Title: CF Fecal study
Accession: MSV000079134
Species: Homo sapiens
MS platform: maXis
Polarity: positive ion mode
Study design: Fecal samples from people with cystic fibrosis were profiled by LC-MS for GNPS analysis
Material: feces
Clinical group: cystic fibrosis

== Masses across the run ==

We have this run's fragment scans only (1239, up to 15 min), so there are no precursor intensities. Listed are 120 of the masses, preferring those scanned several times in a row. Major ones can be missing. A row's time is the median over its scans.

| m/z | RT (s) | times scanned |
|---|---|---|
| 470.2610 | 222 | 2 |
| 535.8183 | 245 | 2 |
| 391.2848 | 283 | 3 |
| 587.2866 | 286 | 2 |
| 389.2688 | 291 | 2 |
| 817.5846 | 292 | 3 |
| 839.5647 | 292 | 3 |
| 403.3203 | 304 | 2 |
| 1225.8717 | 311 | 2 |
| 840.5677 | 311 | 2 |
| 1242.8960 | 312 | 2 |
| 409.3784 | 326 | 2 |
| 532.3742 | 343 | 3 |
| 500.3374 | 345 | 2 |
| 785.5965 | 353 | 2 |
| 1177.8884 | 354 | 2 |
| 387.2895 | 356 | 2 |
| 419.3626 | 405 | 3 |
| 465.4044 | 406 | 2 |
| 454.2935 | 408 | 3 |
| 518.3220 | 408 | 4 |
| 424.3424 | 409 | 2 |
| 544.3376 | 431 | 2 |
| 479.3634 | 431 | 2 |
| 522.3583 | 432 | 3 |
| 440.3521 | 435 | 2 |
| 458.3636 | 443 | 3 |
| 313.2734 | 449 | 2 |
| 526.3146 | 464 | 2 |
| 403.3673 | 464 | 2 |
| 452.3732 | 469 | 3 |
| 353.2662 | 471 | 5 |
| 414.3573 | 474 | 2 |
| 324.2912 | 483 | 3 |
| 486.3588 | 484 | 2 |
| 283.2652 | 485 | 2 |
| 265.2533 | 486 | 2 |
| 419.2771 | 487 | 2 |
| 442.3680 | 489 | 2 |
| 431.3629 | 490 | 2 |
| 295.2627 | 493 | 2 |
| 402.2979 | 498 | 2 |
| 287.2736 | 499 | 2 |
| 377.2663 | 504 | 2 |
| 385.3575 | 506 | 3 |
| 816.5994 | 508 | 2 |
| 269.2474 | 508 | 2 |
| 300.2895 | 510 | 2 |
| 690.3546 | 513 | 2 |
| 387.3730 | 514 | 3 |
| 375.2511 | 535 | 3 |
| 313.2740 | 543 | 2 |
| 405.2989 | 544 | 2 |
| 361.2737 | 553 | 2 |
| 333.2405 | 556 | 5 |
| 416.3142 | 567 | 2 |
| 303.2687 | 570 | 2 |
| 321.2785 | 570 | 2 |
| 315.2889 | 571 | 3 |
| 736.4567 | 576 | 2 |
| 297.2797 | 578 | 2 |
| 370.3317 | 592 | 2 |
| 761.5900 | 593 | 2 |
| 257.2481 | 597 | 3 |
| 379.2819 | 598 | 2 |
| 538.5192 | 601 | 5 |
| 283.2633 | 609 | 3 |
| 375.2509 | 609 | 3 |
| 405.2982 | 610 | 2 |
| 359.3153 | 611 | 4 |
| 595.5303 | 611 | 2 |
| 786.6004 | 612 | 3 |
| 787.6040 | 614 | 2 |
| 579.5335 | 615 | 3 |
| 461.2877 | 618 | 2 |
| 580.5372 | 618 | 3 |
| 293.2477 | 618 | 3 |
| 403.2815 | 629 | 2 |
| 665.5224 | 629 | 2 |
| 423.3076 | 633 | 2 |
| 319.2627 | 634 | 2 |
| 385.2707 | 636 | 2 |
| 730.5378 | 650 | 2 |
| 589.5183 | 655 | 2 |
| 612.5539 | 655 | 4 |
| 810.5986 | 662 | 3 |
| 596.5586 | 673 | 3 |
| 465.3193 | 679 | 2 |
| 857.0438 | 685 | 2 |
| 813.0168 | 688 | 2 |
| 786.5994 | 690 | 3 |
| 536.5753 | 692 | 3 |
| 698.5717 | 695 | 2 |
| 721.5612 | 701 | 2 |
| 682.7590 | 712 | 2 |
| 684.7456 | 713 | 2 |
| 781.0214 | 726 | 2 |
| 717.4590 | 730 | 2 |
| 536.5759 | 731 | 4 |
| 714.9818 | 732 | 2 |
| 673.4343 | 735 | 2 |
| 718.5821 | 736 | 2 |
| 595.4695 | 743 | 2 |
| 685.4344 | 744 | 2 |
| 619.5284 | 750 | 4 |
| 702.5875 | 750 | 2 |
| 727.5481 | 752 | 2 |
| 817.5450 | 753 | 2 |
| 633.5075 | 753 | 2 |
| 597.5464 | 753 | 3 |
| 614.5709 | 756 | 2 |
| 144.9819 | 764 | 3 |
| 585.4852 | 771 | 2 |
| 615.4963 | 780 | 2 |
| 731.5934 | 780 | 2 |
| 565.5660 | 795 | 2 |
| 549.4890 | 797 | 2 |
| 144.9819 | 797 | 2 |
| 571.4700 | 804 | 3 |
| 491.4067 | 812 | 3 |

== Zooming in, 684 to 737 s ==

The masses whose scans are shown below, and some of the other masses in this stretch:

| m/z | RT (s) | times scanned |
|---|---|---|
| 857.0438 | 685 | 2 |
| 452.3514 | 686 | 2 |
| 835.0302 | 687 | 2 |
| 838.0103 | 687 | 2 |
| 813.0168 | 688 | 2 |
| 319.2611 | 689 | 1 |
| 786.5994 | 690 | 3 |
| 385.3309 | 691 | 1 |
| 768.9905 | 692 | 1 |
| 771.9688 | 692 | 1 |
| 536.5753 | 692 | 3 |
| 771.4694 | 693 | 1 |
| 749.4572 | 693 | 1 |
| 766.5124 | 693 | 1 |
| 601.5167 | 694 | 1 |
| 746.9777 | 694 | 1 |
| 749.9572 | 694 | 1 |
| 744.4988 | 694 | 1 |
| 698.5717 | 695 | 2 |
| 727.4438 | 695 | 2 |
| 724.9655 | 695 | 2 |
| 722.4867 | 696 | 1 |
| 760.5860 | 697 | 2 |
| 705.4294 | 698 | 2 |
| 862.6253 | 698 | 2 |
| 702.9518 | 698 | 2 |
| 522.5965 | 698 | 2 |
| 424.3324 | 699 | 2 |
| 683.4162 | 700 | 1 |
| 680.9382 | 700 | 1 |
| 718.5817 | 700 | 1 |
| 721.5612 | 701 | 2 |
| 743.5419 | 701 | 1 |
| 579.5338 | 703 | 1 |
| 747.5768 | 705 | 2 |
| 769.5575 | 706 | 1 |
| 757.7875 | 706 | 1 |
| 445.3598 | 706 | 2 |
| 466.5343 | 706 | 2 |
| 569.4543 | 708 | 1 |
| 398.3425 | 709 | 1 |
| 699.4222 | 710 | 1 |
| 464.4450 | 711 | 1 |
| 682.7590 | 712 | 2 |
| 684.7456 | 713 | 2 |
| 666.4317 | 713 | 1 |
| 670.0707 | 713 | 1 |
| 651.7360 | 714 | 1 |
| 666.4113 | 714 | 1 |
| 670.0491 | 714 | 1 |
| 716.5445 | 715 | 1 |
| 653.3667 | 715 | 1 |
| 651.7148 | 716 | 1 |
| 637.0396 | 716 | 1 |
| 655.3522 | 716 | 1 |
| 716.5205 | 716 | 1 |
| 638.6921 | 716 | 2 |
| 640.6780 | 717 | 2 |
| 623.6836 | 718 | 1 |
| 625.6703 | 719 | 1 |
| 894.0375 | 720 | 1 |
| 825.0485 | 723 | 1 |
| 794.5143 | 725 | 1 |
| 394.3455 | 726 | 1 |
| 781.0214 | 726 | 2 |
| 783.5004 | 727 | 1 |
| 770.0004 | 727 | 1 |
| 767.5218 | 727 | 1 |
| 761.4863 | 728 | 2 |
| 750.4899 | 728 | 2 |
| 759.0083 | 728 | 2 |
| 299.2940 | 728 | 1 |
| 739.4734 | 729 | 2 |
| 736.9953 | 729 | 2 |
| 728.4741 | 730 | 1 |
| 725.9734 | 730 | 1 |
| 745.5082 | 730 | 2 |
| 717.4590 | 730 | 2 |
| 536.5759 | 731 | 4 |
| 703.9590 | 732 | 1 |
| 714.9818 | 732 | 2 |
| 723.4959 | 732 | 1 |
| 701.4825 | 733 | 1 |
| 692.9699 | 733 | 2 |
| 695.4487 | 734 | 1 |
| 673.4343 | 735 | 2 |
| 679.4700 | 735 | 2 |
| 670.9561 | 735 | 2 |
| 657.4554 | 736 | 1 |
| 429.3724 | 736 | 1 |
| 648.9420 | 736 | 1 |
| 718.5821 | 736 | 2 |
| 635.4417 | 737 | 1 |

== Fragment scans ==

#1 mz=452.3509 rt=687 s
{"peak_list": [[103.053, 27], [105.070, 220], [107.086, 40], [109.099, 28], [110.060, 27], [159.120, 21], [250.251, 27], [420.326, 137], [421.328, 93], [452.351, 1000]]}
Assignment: The ion is C30H46NO2+. This scan alone may not settle the call.
Peaks:
  103.053 = C8H7+
  105.070 = C8H9+
  107.086 = C8H11+
  110.060 = C6H8NO+
  420.326 = C29H42NO+ (CH4O lost)
  452.351 = precursor

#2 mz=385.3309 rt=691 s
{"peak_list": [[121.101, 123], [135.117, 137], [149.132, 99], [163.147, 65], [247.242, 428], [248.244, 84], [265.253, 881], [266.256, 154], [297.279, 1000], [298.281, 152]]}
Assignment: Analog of Methyl 12-hydroxyoctadecanoate (CCCCCCC(O)CCCCCCCCCCC(=O)OC); mass difference +70.0419, +C4H6O. Ion C23H45O4+, neutral C23H44O4. The link is tentative.
Peaks:
  121.101 = C9H13+
  135.117 = C10H15+
  149.132 = C11H17+
  163.147 = C12H19+
  265.253 = C18H33O+
  297.279 = C19H37O2+ (C4H8O2 lost)

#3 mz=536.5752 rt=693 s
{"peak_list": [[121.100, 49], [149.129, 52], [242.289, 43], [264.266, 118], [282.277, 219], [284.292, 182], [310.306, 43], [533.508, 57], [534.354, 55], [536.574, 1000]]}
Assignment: The ion is C36H74NO+. This scan alone may not settle the call.

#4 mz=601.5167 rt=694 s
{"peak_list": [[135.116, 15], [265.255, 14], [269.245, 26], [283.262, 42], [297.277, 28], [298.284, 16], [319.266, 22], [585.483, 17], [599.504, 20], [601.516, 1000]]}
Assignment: Best ion formula, uncertain: C37H70NaO4+. Another ion of the same compound would help confirm this.

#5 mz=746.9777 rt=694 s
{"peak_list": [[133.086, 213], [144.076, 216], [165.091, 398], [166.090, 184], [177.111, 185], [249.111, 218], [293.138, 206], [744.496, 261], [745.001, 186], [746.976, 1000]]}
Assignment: Small ions: 144.076 C5H10N3O2+, 133.086 C6H13O3+.

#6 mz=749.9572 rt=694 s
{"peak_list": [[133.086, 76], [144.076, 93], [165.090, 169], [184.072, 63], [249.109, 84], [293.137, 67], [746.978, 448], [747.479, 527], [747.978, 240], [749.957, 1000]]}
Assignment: Small ions: 144.076 C5H10N3O2+.

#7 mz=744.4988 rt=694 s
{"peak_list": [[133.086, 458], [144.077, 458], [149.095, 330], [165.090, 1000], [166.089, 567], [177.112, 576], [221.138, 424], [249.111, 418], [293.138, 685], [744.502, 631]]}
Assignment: Small ions: 133.086 C6H13O3+.

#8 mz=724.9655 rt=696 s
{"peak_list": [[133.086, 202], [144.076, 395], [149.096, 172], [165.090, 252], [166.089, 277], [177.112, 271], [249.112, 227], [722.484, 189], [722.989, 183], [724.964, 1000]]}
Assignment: Small ions: 149.096 C10H13O+, 144.076 C5H10N3O2+.

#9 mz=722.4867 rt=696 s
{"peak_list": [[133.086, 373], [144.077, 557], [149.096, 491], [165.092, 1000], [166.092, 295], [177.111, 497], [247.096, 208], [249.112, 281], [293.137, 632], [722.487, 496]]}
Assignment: Small ions: 149.096 C10H13O+, 133.086 C6H13O3+.

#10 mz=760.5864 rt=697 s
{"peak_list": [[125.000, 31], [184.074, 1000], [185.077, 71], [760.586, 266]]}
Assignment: Ion C42H83NO8P+, likely [M+H]+ of C42H82NO8P; structure open. Class: Glycerophospholipids.

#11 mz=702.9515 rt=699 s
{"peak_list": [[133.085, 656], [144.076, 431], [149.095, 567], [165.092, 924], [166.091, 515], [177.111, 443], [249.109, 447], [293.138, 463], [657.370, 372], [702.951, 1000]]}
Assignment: Small ions: 165.092 C10H13O2+, 144.076 C5H10N3O2+.

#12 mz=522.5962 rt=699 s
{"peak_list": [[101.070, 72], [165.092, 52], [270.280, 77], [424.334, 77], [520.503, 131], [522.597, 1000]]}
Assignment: Best ion formula, uncertain: C36H76N+.

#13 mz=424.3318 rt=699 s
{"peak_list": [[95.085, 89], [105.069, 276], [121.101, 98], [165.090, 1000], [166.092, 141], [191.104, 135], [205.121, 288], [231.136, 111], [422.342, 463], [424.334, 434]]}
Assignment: Small ions: 121.101 C9H13+, 105.069 C8H9+, 95.085 C7H11+.

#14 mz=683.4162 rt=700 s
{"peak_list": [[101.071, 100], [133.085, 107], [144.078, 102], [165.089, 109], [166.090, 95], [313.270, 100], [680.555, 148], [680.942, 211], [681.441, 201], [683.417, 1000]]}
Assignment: Small ions: 101.071 C4H9N2O+.

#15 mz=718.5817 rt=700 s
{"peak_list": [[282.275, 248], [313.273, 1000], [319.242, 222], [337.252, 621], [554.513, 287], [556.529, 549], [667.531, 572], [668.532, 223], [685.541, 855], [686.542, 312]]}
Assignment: Best ion formula, uncertain: C40H80NO9+.
Peaks:
  313.273 = C19H37O3+
  319.242 = C24H31+
  337.252 = C24H33O+
  554.513 = C34H68NO4+
  556.529 = C34H70NO4+

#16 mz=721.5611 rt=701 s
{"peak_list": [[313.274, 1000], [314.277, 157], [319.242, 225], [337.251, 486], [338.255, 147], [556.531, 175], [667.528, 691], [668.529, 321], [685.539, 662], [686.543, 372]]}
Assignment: Ion C43H77O8+, likely [M+H]+ of C43H76O8; structure open.
Peaks:
  313.274 = C19H37O3+
  319.242 = C24H31+
  337.251 = C24H33O+
  667.528 = C43H71O5+ (3 H2O lost)
  685.539 = C43H73O6+ (2 H2O lost)
Possible structures for C43H76O8 [M+H]+ (probability):
  CCCCCCCCCCCCCCCC(=O)OCC(CO)OC(=O)CCC(C)C1CCC2C3C(O)CC4CC(O)CCC4(C)C3CC(O)C12C (in silico) (0.05)
  CCCCCCCCCCCCCCCC(=O)OC(CO)COC(=O)CCC(C)C1CCC2C3C(O)CC4CC(O)CCC4(C)C3CC(O)C12C (in silico) (0.05)
  CCCCCCCCCCCCCCCC(=O)OCC(O)COC(=O)CCC(C)C1CCC2C3C(O)CC4CC(O)CCC4(C)C3CC(O)C12C (in silico) (0.03)
  other (0.87)

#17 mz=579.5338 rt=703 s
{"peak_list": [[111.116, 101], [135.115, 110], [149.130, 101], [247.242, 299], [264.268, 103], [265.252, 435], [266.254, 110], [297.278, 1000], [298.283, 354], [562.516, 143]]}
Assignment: The ion is C37H71O4+. Class: Fatty Acyls.
Peaks:
  111.116 = C8H15+
  247.242 = C18H31+
  265.252 = C18H33O+
  297.278 = C19H37O2+

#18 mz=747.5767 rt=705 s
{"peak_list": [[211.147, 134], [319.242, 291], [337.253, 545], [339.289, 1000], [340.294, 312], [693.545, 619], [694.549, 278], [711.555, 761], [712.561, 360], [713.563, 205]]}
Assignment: Ion C45H79O8+, likely [M+H]+ of C45H78O8; structure open. Class: Steroids and steroid derivatives.
Peaks:
  211.147 = C16H19+
  319.242 = C24H31+
  337.253 = C24H33O+
  339.289 = C21H39O3+
  693.545 = C45H73O5+ (3 H2O lost)
  711.555 = C45H75O6+ (2 H2O lost)
Possible structures for C45H78O8 [M+H]+ (probability):
  CCCCCCCCC=CCCCCCCCC(=O)OC(CO)COC(=O)CCC(C)C1CCC2C3C(O)CC4CC(O)CCC4(C)C3CC(O)C12C (in silico) (0.12)
  CCCCCCCCC=CCCCCCCCC(=O)OCC(CO)OC(=O)CCC(C)C1CCC2C3C(O)CC4CC(O)CCC4(C)C3CC(O)C12C (in silico) (0.08)
  other (0.80)

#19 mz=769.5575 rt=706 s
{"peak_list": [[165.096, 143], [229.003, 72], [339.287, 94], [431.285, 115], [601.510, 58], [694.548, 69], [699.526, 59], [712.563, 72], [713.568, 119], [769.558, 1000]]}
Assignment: Elutes with scan 18, and together they fit one molecule, C45H78O8, as [M+H]+ there and [M+Na]+ here. That would make the ion C45H78NaO8+.

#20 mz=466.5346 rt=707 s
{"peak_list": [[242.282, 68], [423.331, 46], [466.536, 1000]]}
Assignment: Best ion formula, uncertain: C32H68N+. This scan alone may not settle the call.
Peaks:
  242.282 = C16H36N+
  466.536 = precursor

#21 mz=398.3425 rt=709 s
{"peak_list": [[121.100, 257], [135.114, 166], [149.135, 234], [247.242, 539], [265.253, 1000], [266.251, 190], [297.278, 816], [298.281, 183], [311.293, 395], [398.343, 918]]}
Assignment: Best ion formula, uncertain: C27H44NO+. This scan alone may not settle the call.

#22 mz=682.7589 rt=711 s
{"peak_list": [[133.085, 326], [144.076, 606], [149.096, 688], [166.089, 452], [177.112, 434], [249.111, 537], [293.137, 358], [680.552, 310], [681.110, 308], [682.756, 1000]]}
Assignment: Unassigned.

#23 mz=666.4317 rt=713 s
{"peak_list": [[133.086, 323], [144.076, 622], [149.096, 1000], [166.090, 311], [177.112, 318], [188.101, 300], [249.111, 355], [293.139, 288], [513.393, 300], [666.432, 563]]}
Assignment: Small ions: 144.076 C5H10N3O2+.

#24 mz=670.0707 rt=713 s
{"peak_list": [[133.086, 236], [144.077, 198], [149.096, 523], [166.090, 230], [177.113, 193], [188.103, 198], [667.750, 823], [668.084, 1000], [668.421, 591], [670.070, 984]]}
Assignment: Small ions: 133.086 C6H13O3+.

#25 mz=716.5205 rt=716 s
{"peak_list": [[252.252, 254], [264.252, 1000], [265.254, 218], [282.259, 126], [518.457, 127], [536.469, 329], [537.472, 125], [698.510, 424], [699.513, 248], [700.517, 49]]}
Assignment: Best ion formula, uncertain: C39H75NO8P+. This scan alone may not settle the call.

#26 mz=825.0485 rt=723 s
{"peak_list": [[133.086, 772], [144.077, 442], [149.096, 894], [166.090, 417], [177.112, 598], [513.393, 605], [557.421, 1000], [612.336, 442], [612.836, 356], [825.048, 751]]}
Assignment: Small ions: 149.096 C10H13O+, 133.086 C6H13O3+.

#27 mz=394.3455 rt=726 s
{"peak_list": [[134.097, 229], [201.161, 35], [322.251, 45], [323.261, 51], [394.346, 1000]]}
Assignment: [M+H]+ of C28H43N; a weak lead is DODPA, CC(C)(C)CC(C)(C)c1ccc(Nc2ccc(C(C)(C)CC(C)(C)C)cc2)cc1 or something close to it.
Peaks:
  134.097 = C9H12N+
  322.251 = C23H32N+ (C5H12 lost)
  323.261 = C23H33N+•
  394.346 = precursor
Possible structures for C28H43N [M+H]+ (probability):
  DODPA, CC(C)(C)CC(C)(C)c1ccc(Nc2ccc(C(C)(C)CC(C)(C)C)cc2)cc1 (0.47)
  CCCCCC(C)(C)c1ccc(Nc2ccc(C(C)(C)CCCCC)cc2)cc1 (0.16)
  CCC(C)(C)C(C)(C)c1ccc(Nc2ccc(C(C)(C)C(C)(C)CC)cc2)cc1 (0.07)
  CC(C)CCC(C)(C)c1ccc(Nc2ccc(C(C)(C)CC(C)(C)C)cc2)cc1 (0.03)
  other (0.27)

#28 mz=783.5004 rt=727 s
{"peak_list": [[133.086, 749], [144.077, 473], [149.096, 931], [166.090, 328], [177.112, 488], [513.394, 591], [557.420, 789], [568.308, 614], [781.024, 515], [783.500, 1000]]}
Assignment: Small ions: 149.096 C10H13O+, 133.086 C6H13O3+.

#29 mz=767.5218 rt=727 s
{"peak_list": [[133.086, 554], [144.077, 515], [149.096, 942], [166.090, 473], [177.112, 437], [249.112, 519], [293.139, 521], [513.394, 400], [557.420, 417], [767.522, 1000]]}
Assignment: No annotation.

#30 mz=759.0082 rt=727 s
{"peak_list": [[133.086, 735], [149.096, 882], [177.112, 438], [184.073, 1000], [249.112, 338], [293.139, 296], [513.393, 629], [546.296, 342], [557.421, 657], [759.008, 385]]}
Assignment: Small ions: 149.096 C10H13O+, 133.086 C6H13O3+.

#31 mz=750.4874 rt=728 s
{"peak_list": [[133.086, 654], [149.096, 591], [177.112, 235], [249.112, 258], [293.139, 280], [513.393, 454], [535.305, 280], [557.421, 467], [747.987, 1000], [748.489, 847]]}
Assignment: Small ions: 149.096 C10H13O+.

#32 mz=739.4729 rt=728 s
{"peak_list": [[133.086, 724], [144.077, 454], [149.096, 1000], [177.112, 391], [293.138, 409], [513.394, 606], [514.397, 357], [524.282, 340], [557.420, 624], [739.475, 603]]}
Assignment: Small ions: 133.086 C6H13O3+.

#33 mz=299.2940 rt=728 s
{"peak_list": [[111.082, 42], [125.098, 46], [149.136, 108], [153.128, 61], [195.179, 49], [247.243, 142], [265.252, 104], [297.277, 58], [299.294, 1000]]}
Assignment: Ion C19H39O2+, likely [M+H]+ of C19H38O2; structure open.
Peaks:
  153.128 = C10H17O+
  247.243 = C18H31+
  265.252 = C18H33O+
  299.294 = precursor

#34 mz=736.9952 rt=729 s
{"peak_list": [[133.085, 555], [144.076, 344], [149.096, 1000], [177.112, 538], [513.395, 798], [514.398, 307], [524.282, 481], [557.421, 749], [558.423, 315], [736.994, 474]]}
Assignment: Small ions: 149.096 C10H13O+.

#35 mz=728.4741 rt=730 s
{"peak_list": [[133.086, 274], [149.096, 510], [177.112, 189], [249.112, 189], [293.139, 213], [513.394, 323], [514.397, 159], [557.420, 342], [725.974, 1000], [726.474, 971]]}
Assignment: Small ions: 133.086 C6H13O3+.

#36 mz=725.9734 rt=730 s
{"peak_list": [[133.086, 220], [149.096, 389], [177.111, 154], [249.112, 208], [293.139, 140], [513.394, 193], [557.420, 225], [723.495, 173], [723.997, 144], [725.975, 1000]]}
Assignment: No annotation.

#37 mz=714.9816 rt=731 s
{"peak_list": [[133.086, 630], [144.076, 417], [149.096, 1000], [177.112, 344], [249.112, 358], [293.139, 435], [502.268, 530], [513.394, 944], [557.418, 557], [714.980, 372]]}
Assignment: Small ions: 149.096 C10H13O+, 144.076 C5H10N3O2+, 133.086 C6H13O3+.

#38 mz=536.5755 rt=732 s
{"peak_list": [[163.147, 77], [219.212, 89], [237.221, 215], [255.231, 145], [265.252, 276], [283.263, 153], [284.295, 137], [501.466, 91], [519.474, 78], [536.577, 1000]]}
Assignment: Ion C36H74NO+, likely [M+H]+ of C36H73NO; structure open. This scan alone may not settle the call.
Peaks:
  163.147 = C12H19+
  219.212 = C16H27+
  237.221 = C16H29O+
  265.252 = C18H33O+
  284.295 = C18H38NO+
  536.577 = precursor
Possible structures for C36H73NO [M+H]+ (probability):
  N-octadecyloctadecanamide, CCCCCCCCCCCCCCCCCCNC(=O)CCCCCCCCCCCCCCCCC (0.25)
  N-octadecan-3-yloctadecanamide, CCCCCCCCCCCCCCCCCC(=O)NC(CC)CCCCCCCCCCCCCCC (0.03)
  other (0.72)

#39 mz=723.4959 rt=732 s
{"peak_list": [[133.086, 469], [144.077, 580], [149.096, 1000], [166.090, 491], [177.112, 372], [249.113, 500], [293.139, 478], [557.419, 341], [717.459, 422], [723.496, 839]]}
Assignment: Small ions: 149.096 C10H13O+, 133.086 C6H13O3+. Formula candidates: C41H72O8P+ 0.28.

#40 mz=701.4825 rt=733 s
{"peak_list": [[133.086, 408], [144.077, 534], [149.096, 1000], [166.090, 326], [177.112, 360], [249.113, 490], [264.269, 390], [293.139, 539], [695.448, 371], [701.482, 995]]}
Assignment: Small ions: 149.096 C10H13O+, 133.086 C6H13O3+.

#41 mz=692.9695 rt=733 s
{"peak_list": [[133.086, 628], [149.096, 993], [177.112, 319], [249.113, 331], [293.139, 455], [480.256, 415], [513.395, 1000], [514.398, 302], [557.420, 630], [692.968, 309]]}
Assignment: Small ions: 149.096 C10H13O+.

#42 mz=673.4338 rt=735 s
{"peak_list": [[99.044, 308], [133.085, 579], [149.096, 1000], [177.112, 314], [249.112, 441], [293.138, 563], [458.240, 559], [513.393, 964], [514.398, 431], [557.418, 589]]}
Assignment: Small ions: 99.044 C5H7O2+.

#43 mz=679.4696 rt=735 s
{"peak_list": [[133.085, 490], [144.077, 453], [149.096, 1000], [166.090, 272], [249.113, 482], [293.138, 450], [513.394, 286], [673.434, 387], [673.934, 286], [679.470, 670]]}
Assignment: Small ions: 149.096 C10H13O+.

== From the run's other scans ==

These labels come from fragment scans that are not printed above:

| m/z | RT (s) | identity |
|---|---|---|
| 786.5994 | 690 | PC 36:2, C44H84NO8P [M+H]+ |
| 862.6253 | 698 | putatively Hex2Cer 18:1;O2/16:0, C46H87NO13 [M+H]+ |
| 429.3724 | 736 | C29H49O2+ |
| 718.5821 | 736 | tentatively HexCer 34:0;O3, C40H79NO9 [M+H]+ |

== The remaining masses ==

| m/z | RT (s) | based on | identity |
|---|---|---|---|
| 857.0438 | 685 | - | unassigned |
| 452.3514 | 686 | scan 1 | probably C30H46NO2+ |
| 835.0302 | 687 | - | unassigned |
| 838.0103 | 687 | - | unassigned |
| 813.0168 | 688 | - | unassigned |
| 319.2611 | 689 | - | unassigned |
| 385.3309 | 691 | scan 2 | C23H45O4+ |
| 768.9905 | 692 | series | likely a PEG-type polymer or detergent, one of a series with steps of C2H4O |
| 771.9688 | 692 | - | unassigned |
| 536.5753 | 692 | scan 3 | probably C36H74NO+ |
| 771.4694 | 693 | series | likely a PEG-type polymer or detergent, one of a series with steps of C2H4O |
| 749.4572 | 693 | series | likely a PEG-type polymer or detergent, one of a series with steps of C2H4O |
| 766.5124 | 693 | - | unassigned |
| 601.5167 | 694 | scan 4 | tentatively C37H70NaO4+ |
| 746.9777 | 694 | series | likely a PEG-type polymer or detergent, one of a series with steps of C2H4O |
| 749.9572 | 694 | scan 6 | unassigned |
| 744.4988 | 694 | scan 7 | unassigned |
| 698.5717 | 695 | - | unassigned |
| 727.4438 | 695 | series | likely a PEG-type polymer or detergent, one of a series with steps of C2H4O |
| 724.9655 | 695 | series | likely a PEG-type polymer or detergent, one of a series with steps of C2H4O |
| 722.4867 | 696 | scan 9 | unassigned |
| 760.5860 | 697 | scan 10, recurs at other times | probably C42H82NO8P [M+H]+ (perhaps background, or a peak's tail) |
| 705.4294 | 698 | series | likely a PEG-type polymer or detergent, one of a series with steps of C2H4O |
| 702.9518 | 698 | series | likely a PEG-type polymer or detergent, one of a series with steps of C2H4O |
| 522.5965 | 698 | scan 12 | tentatively C36H76N+ |
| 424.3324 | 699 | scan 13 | unassigned |
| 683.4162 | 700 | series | likely a PEG-type polymer or detergent, one of a series with steps of C2H4O |
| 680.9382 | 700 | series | likely a PEG-type polymer or detergent, one of a series with steps of C2H4O |
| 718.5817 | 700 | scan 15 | tentatively C40H80NO9+ |
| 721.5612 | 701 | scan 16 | probably C43H76O8 [M+H]+ |
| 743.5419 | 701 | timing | probably [M+Na]+ of the molecule that gives 721.5612 (C43H76O8) |
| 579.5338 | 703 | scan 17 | C37H71O4+ |
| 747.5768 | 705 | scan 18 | probably C45H78O8 [M+H]+ |
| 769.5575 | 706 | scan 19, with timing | probably [M+Na]+ of the molecule that gives 747.5768 (C45H78O8) |
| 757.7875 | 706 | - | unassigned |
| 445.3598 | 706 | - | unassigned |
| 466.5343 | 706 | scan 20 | tentatively C32H68N+ |
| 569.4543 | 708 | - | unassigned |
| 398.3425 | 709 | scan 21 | tentatively C27H44NO+ |
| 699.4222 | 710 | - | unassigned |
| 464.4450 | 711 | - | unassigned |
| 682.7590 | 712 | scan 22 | unassigned |
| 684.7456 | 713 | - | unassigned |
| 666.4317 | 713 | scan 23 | unassigned |
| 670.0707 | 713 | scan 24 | unassigned |
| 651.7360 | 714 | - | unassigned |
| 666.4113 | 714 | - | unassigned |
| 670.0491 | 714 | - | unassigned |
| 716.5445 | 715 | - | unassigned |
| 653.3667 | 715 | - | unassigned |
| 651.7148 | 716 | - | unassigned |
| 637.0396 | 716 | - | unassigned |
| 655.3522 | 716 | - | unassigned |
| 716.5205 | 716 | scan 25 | tentatively C39H75NO8P+ |
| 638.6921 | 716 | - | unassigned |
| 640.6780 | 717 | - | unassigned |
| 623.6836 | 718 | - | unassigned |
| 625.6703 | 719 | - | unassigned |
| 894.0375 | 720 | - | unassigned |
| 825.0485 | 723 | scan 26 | unassigned |
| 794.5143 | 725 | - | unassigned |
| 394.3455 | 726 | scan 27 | tentatively DODPA or an isomer, C28H43N [M+H]+, usually a lab contaminant |
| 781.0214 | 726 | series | likely a PEG-type polymer or detergent, one of a series with steps of C2H4O |
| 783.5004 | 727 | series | likely a PEG-type polymer or detergent, one of a series with steps of C2H4O |
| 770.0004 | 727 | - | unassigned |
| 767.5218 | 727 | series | likely a PEG-type polymer or detergent, one of a series with steps of C2H4O |
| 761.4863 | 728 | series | likely a PEG-type polymer or detergent, one of a series with steps of C2H4O |
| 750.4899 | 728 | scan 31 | unassigned |
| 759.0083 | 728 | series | likely a PEG-type polymer or detergent, one of a series with steps of C2H4O |
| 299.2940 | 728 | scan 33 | probably C19H38O2 [M+H]+ |
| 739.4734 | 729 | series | likely a PEG-type polymer or detergent, one of a series with steps of C2H4O |
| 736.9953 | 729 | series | likely a PEG-type polymer or detergent, one of a series with steps of C2H4O |
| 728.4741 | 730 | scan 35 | unassigned |
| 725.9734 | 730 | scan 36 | unassigned |
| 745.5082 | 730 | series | likely a PEG-type polymer or detergent, one of a series with steps of C2H4O |
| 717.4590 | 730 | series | likely a PEG-type polymer or detergent, one of a series with steps of C2H4O |
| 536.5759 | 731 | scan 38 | probably C36H73NO [M+H]+ |
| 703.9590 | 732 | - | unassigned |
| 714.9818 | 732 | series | likely a PEG-type polymer or detergent, one of a series with steps of C2H4O |
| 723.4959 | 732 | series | likely a PEG-type polymer or detergent, one of a series with steps of C2H4O |
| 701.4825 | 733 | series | likely a PEG-type polymer or detergent, one of a series with steps of C2H4O |
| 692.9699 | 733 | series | likely a PEG-type polymer or detergent, one of a series with steps of C2H4O |
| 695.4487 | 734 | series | likely a PEG-type polymer or detergent, one of a series with steps of C2H4O |
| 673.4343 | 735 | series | likely a PEG-type polymer or detergent, one of a series with steps of C2H4O |
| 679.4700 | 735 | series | likely a PEG-type polymer or detergent, one of a series with steps of C2H4O |
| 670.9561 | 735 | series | likely a PEG-type polymer or detergent, one of a series with steps of C2H4O |
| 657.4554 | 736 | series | likely a PEG-type polymer or detergent, one of a series with steps of C2H4O |
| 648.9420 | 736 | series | likely a PEG-type polymer or detergent, one of a series with steps of C2H4O |
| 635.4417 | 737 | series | likely a PEG-type polymer or detergent, one of a series with steps of C2H4O |

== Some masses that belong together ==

- At 701 s, 2 masses probably come from one molecule, C43H76O8: 721.5612 [M+H]+ and 743.5419 [M+Na]+.
- At 705 s, 2 masses probably come from one molecule, C45H78O8: 747.5768 [M+H]+ and 769.5575 [M+Na]+.